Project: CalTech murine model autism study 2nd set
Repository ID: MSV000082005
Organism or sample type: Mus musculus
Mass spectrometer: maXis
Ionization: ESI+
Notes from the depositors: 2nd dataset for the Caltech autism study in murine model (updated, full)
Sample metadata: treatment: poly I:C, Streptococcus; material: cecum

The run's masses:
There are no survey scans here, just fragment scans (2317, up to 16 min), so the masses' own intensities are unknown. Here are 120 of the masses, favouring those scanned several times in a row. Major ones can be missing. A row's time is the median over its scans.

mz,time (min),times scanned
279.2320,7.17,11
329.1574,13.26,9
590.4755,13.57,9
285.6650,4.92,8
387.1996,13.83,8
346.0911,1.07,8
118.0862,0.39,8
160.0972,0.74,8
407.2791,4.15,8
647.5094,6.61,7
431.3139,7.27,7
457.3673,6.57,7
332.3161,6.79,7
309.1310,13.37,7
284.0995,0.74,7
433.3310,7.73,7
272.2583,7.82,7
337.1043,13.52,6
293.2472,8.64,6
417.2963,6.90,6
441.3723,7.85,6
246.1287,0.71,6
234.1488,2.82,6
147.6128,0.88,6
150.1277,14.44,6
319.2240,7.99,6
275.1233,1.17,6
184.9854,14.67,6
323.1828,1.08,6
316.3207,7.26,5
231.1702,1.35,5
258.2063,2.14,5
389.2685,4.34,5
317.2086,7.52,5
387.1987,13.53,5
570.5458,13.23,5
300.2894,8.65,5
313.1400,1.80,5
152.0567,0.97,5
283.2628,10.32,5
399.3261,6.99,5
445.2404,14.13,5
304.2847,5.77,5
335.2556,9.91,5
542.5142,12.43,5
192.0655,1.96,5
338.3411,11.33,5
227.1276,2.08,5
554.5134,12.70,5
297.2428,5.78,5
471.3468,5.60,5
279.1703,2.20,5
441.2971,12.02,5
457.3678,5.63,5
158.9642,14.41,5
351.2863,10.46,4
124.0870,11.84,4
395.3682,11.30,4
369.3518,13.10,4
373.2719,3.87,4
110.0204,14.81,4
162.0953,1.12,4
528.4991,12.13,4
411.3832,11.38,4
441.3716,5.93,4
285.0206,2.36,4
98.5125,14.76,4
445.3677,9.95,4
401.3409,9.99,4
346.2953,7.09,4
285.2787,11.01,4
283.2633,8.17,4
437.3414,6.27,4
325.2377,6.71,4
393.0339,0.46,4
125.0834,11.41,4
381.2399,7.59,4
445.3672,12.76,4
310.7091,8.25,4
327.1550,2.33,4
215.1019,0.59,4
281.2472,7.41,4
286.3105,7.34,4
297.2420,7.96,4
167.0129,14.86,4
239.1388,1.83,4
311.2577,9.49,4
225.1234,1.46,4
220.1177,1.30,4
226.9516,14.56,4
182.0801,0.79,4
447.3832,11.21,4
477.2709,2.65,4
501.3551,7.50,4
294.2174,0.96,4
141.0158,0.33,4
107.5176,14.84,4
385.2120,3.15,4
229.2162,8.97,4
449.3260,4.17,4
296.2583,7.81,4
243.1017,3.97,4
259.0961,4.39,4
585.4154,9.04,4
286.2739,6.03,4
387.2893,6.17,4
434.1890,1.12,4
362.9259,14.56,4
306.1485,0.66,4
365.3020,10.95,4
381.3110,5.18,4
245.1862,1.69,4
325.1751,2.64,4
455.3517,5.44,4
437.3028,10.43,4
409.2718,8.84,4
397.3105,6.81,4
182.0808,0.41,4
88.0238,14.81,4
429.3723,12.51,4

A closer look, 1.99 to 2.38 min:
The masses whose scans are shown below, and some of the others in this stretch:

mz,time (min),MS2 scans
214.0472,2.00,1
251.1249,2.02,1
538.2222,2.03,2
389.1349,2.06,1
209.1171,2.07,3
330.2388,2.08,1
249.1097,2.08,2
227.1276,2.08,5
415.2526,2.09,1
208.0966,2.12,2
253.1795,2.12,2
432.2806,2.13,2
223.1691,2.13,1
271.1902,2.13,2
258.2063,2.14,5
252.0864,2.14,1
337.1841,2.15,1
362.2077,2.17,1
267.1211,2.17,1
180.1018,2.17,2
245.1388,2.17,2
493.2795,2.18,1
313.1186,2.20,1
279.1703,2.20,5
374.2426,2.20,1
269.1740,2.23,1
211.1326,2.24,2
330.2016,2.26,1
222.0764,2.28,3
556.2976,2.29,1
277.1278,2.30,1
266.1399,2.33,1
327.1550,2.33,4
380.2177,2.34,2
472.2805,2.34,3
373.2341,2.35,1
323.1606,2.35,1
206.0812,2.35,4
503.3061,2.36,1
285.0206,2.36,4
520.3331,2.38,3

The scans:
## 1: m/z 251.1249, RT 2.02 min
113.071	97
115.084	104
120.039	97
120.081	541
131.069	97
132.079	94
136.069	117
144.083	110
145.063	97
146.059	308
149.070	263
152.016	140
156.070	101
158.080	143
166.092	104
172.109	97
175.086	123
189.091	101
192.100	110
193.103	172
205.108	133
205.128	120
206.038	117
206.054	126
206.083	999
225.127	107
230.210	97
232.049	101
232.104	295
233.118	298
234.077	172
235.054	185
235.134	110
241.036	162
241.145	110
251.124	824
Low-mass fragments fit 113.071 C5H9N2O+.

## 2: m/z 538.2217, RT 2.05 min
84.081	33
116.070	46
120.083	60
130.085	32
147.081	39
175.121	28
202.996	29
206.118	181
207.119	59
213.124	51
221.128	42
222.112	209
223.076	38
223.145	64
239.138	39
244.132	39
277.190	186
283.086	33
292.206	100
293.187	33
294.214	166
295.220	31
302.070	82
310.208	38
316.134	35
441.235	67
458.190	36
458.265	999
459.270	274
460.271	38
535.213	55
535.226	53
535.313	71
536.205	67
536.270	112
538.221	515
Ion C25H36N3O8S+, likely [M+H]+ of C25H35N3O8S; structure open. Confidence 0.82.
Fragment ions: 116.070: C5H10NO2+; 120.083: C5H14NS+; 206.118: C12H16NO2+; 213.124: C10H17N2O3+; 221.128: C12H17N2O2+; 222.112: C12H16NO3+; 223.145: C12H19N2O2+; 277.190: C16H25N2O2+; 302.070: C12H16NO6S+; 458.265: C25H36N3O5+ (loss of SO3); 538.221: C25H36N3O8S+ (precursor)

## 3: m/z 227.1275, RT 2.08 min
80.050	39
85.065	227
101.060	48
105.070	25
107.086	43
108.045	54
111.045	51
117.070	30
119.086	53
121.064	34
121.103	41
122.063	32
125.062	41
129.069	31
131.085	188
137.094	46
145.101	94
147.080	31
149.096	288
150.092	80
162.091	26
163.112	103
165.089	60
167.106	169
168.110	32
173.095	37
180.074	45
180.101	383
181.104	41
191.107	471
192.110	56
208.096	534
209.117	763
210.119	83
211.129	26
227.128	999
Ion C12H19O4+, likely [M+H]+ of C12H18O4; structure open. Confidence 0.90.
Fragment ions: 85.065: C5H9O+; 101.060: C5H9O2+; 107.086: C8H11+; 111.045: C6H7O2+; 119.086: C9H11+; 121.064: C8H9O+; 129.069: C10H9+; 131.085: C10H11+; 145.101: C11H13+; 147.080: C10H11O+; 149.096: C10H13O+ (loss of C2H6O3); 163.112: C11H15O+ (loss of CH2O2 + H2O); 167.106: C10H15O2+ (loss of C2H4O2); 173.095: C12H13O+ (loss of 3 H2O); 191.107: C12H15O2+ (loss of 2 H2O); 209.117: C12H17O3+ (loss of H2O); 227.128: C12H19O4+ (precursor)
Ranked candidates for C12H18O4 [M+H]+: 0.10 12-hydroxyjasmonic acid, O=C(O)CC1CCC(=O)C1CC=CCCO; 0.90 none of these

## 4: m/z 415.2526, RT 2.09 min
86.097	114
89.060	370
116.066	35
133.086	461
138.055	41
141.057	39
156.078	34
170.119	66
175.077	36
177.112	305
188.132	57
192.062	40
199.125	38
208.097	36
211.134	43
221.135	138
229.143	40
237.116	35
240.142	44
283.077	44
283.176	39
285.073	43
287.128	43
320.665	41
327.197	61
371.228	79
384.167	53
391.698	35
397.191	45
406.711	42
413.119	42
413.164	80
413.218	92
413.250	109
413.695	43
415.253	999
Low-mass fragments fit 170.119 C9H16NO2+, 89.060 C4H9O2+, 86.097 C5H12N+.

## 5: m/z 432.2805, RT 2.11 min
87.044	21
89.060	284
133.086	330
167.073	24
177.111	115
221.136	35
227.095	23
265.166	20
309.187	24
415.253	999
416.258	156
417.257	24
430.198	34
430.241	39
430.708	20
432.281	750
[M+NH4]+ of C18H38O10, probably Nonaethylene glycol, OCCOCCOCCOCCOCCOCCOCCOCCOCCO. Confidence 0.86. Class: Organooxygen compounds.
Fragment ions: 89.060: C4H9O2+ (*CCOCCO); 133.086: C6H13O3+ (*CCOCCOCCO); 177.111: C8H17O4+ (*CCOCCOCCOCCO); 415.253: C18H39O10+ (loss of NH3); 432.281: C18H42NO10+ (precursor)
Ranked candidates for C18H38O10 [M+NH4]+: 0.86 Nonaethylene glycol, OCCOCCOCCOCCOCCOCCOCCOCCOCCO; 0.14 none of these

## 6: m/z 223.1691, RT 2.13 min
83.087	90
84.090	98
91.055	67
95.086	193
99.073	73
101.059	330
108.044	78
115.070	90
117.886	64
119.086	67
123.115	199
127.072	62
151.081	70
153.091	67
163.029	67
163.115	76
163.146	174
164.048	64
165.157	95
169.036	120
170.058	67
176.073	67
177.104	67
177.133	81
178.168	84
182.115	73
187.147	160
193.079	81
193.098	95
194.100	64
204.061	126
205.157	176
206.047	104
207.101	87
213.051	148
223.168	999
The ion is C14H23O2+.

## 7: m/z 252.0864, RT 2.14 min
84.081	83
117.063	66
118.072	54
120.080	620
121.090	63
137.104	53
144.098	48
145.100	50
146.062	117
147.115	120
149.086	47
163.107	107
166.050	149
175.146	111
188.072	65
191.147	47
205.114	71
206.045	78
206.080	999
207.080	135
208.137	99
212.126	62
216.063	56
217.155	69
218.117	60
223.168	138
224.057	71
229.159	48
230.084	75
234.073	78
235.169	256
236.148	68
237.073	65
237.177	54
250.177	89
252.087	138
Ion C12H14NO5+, likely [M+H]+ of C12H13NO5; structure open. Confidence 0.82.
Fragment ions: 84.081: C5H10N+; 120.080: C8H10N+; 145.100: C11H13+; 166.050: C8H8NO3+ (loss of C4H6O2); 206.045: C10H8NO4+ (loss of C2H6O); 206.080: C11H12NO3+ (loss of CH2O2); 224.057: C10H10NO5+ (loss of C2H4); 252.087: C12H14NO5+ (precursor)
Ranked candidates for C12H13NO5 [M+H]+: 0.09 n-carboxyacetyl-d-phenylalanine, O=C(O)CC(=O)NC(Cc1ccccc1)C(=O)O; 0.03 2-[(2-methoxy-2-oxoacetyl)amino]-3-phenylpropanoic acid, COC(=O)C(=O)NC(Cc1ccccc1)C(=O)O (in silico); 0.88 none of these

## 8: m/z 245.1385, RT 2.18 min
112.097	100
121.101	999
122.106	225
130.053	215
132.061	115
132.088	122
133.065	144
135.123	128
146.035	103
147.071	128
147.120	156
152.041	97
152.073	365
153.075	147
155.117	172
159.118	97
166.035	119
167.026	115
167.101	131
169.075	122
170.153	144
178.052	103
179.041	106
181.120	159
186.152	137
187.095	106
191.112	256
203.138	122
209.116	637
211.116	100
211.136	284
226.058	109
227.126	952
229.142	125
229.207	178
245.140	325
Ion formula probably C12H21O5+.

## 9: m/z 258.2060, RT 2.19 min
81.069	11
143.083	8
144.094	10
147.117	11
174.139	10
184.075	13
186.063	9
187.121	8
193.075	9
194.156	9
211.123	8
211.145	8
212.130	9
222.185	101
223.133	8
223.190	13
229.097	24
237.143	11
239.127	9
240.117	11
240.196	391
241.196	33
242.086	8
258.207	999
Ion C14H28NO3+, likely [M+H]+ of C14H27NO3; structure open. A better scan would help confirm this. Confidence 0.79.
Fragment ions: 222.185: C14H24NO+ (loss of 2 H2O); 240.196: C14H26NO2+ (loss of H2O); 258.207: C14H28NO3+ (precursor)

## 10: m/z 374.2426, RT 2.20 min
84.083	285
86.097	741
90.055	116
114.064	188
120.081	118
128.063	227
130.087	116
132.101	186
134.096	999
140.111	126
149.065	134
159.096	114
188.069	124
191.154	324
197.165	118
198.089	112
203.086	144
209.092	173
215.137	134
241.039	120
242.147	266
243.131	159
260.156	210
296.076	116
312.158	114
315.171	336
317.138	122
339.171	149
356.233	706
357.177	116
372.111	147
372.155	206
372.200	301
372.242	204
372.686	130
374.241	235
Formula candidates: C21H32N3O3+, score 0.28. Losses from the precursor: H2O to 356.233, C3H9N to 315.171. Low-mass fragments fit 134.096 C9H12N+, 120.081 C8H10N+, 90.055 C3H8NO2+, 86.097 C5H12N+.

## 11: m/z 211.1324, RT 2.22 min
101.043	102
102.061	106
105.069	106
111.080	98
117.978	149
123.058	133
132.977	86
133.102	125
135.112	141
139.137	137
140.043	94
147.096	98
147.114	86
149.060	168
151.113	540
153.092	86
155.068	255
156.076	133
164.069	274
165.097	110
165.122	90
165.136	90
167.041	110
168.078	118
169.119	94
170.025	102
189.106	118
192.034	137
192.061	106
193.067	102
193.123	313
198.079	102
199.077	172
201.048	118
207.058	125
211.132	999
The ion is C12H19O3+.

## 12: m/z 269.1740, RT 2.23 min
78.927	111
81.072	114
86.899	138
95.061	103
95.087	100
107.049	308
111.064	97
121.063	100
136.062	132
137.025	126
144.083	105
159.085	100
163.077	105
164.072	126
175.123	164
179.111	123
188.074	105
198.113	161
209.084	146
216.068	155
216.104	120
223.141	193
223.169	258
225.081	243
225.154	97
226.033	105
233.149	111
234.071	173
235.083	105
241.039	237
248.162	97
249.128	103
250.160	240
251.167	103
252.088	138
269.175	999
Ion formula probably C15H25O4+. Much of the strong signal is not assigned to this ion.

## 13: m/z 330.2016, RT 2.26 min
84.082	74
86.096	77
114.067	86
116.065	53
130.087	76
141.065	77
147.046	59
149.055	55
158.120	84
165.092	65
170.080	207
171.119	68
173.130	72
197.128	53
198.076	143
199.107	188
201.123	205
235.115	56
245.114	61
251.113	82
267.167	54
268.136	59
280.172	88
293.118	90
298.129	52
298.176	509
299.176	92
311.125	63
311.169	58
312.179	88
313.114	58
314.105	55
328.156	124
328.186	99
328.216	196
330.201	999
Formula candidates: C15H28N3O5+, score 0.11. Losses from the precursor: CH4O to 298.176. Low-mass fragments fit 130.087 C6H12NO2+, 86.096 C5H12N+, 84.082 C5H10N+.

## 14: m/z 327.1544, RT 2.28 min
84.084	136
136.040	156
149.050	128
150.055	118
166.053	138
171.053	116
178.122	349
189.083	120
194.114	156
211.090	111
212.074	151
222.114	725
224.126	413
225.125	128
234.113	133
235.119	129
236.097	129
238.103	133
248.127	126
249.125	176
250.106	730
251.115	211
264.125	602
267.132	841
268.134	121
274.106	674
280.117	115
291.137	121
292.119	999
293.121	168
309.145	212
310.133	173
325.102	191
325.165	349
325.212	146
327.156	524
Ion formula probably C15H23N2O6+. Confidence 0.52.
Fragment ions: 136.040: C7H6NO2+; 150.055: C8H8NO2+; 166.053: C11H6N2+•; 171.053: C7H9NO4+•; 178.122: C11H16NO+; 222.114: C12H16NO3+; 234.113: C13H16NO3+ (loss of C2H7NO3); 235.119: C10H19O6+ (loss of C5H4N2); 248.127: C14H18NO3+ (loss of CH5NO3); 249.125: C13H17N2O3+ (loss of C2H6O3); 250.106: C13H16NO4+ (loss of C2H7NO2); 251.115: C13H17NO4+•; 267.132: C13H19N2O4+ (loss of C2H4O2); 274.106: C15H16NO4+ (loss of 2 H2O + NH3); 280.117: C14H18NO5+ (loss of CH5NO); 292.119: C15H18NO5+ (loss of H2O + NH3); 309.145: C15H21N2O5+ (loss of H2O); 327.156: C15H23N2O6+ (precursor)

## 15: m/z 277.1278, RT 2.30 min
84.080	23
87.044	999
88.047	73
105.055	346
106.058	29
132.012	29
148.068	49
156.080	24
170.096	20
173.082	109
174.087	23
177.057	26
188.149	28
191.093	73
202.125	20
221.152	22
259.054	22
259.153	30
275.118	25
Ion C12H21O7+, likely [M+H]+ of C12H20O7; structure open. A better scan would help confirm this. Confidence 0.75.
Fragment ions: 87.044: C4H7O2+; 105.055: C4H9O3+; 173.082: C8H13O4+; 191.093: C8H15O5+ (loss of C4H6O2)
Ranked candidates for C12H20O7 [M+H]+: 0.27 3R-[3R-(3R-Hydroxybutyryloxy)-butyryloxy)buteric acid, CC(O)CC(=O)OC(C)CC(=O)OC(C)CC(=O)O; 0.73 none of these

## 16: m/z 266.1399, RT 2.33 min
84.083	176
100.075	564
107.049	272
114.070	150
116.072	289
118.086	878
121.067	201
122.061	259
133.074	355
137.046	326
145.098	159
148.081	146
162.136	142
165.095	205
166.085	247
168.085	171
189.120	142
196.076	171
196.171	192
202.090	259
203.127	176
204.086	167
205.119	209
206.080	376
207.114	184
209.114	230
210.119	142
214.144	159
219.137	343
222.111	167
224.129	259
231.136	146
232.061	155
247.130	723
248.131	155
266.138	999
Ion formula probably C14H20NO4+.

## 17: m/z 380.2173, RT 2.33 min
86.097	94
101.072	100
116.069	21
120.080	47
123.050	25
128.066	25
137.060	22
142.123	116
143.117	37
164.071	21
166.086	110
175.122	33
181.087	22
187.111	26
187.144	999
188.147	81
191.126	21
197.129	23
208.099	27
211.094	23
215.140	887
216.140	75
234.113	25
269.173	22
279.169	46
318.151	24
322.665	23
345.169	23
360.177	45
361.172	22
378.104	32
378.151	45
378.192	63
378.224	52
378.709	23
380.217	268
[M+H]+ of C19H29N3O5; a weak lead is Thr-Ile-Phe, CCC(C)C(NC(=O)C(N)C(C)O)C(=O)NC(Cc1ccccc1)C(=O)O or something close to it. Confidence 0.52.
Fragment ions: 86.097: C5H12N+; 101.072: C4H9N2O+; 120.080: C8H10N+; 142.123: C8H16NO+; 166.086: C9H12NO2+; 187.144: C9H19N2O2+; 215.140: C10H19N2O3+; 216.140: C14H18NO+; 279.169: C15H23N2O3+; 380.217: C19H30N3O5+ (precursor)
Ranked candidates for C19H29N3O5 [M+H]+: 0.44 Thr-Ile-Phe, CCC(C)C(NC(=O)C(N)C(C)O)C(=O)NC(Cc1ccccc1)C(=O)O; 0.07 Thr-Leu-Phe, CC(C)CC(NC(=O)C(N)C(C)O)C(=O)NC(Cc1ccccc1)C(=O)O; 0.49 none of these

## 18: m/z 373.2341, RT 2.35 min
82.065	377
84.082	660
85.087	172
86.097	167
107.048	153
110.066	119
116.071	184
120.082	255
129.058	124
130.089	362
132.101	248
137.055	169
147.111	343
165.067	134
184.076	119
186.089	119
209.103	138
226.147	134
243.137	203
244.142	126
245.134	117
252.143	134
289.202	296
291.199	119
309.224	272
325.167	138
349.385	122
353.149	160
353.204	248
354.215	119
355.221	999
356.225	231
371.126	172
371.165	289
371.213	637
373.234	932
Ion formula probably C18H33N2O6+. The call may need more than this one scan.

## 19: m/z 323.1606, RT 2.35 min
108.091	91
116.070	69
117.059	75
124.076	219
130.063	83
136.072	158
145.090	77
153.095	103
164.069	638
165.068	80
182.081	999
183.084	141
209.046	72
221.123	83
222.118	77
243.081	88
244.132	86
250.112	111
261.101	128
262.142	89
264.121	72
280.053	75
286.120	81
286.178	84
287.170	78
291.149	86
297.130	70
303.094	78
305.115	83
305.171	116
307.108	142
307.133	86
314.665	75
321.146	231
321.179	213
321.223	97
Ion C16H23N2O5+, likely [M+H]+ of C16H22N2O5; structure open. Confidence 0.82.
Fragment ions: 116.070: C5H10NO2+; 124.076: C7H10NO+; 182.081: C9H12NO3+; 244.132: C15H18NO2+ (loss of CH5NO3); 250.112: C16H14N2O+•; 261.101: C14H15NO4+•; 262.142: C15H20NO3+ (loss of CH3NO2); 264.121: C14H18NO4+ (loss of C2H5NO)

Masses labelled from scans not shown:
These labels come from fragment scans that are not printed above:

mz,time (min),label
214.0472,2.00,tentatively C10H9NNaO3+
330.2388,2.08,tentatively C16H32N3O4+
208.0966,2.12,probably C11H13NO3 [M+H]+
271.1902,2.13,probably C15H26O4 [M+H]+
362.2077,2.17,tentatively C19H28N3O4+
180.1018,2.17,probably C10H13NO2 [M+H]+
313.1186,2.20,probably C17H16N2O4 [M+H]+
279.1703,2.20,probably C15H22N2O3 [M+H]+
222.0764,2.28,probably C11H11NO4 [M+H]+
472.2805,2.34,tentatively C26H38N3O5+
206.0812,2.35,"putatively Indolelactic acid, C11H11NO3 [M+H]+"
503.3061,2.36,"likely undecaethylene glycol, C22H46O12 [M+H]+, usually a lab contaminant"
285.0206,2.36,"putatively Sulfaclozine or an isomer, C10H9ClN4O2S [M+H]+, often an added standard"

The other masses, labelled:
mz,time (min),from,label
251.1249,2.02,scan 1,unknown
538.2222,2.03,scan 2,probably C25H35N3O8S [M+H]+
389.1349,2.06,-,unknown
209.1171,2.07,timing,probably [M+H-H2O]+ of the molecule that gives 227.1276 (C12H18O4)
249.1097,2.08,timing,probably [M+Na]+ of the molecule that gives 227.1276 (C12H18O4)
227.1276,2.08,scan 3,probably C12H18O4 [M+H]+
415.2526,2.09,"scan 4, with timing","probably [M+H]+ of the molecule that gives 432.2806 (likely Nonaethylene glycol), usually a lab contaminant"
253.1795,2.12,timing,probably [M+H-H2O]+ of the molecule that gives 271.1902 (C15H26O4)
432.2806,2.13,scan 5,"likely Nonaethylene glycol, C18H38O10 [M+NH4]+, usually a lab contaminant"
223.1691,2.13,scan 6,probably C14H23O2+
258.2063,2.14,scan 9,probably C14H27NO3 [M+H]+
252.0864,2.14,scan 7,probably C12H13NO5 [M+H]+
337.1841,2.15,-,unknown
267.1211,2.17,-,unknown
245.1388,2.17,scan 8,tentatively C12H21O5+
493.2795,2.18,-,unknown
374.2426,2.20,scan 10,unknown
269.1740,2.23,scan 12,tentatively C15H25O4+ (the spectrum may be mixed)
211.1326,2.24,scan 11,probably C12H19O3+
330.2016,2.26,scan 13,unknown
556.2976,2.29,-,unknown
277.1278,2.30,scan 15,probably C12H20O7 [M+H]+
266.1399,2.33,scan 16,tentatively C14H20NO4+
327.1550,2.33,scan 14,tentatively C15H23N2O6+
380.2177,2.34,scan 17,"tentatively Thr-Ile-Phe or an isomer, C19H29N3O5 [M+H]+"
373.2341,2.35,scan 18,tentatively C18H33N2O6+
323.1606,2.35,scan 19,probably C16H22N2O5 [M+H]+
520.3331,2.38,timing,"probably [M+NH4]+ of the molecule that gives 503.3061 (likely undecaethylene glycol), usually a lab contaminant"

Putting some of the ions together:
- At 2.08 min, 3 masses probably come from one molecule, C12H18O4: 227.1276 [M+H]+, 249.1097 [M+Na]+ and 209.1171 [M+H-H2O]+.
- At 2.13 min, 2 masses probably come from one molecule, likely Nonaethylene glycol (C18H38O10), usually a lab contaminant: 432.2806 [M+NH4]+ and 415.2526 [M+H]+.
- At 2.13 min, 2 masses probably come from one molecule, C15H26O4: 271.1902 [M+H]+ and 253.1795 [M+H-H2O]+.
- At 2.36 min, 2 masses probably come from one molecule, likely undecaethylene glycol (C22H46O12), usually a lab contaminant: 503.3061 [M+H]+ and 520.3331 [M+NH4]+.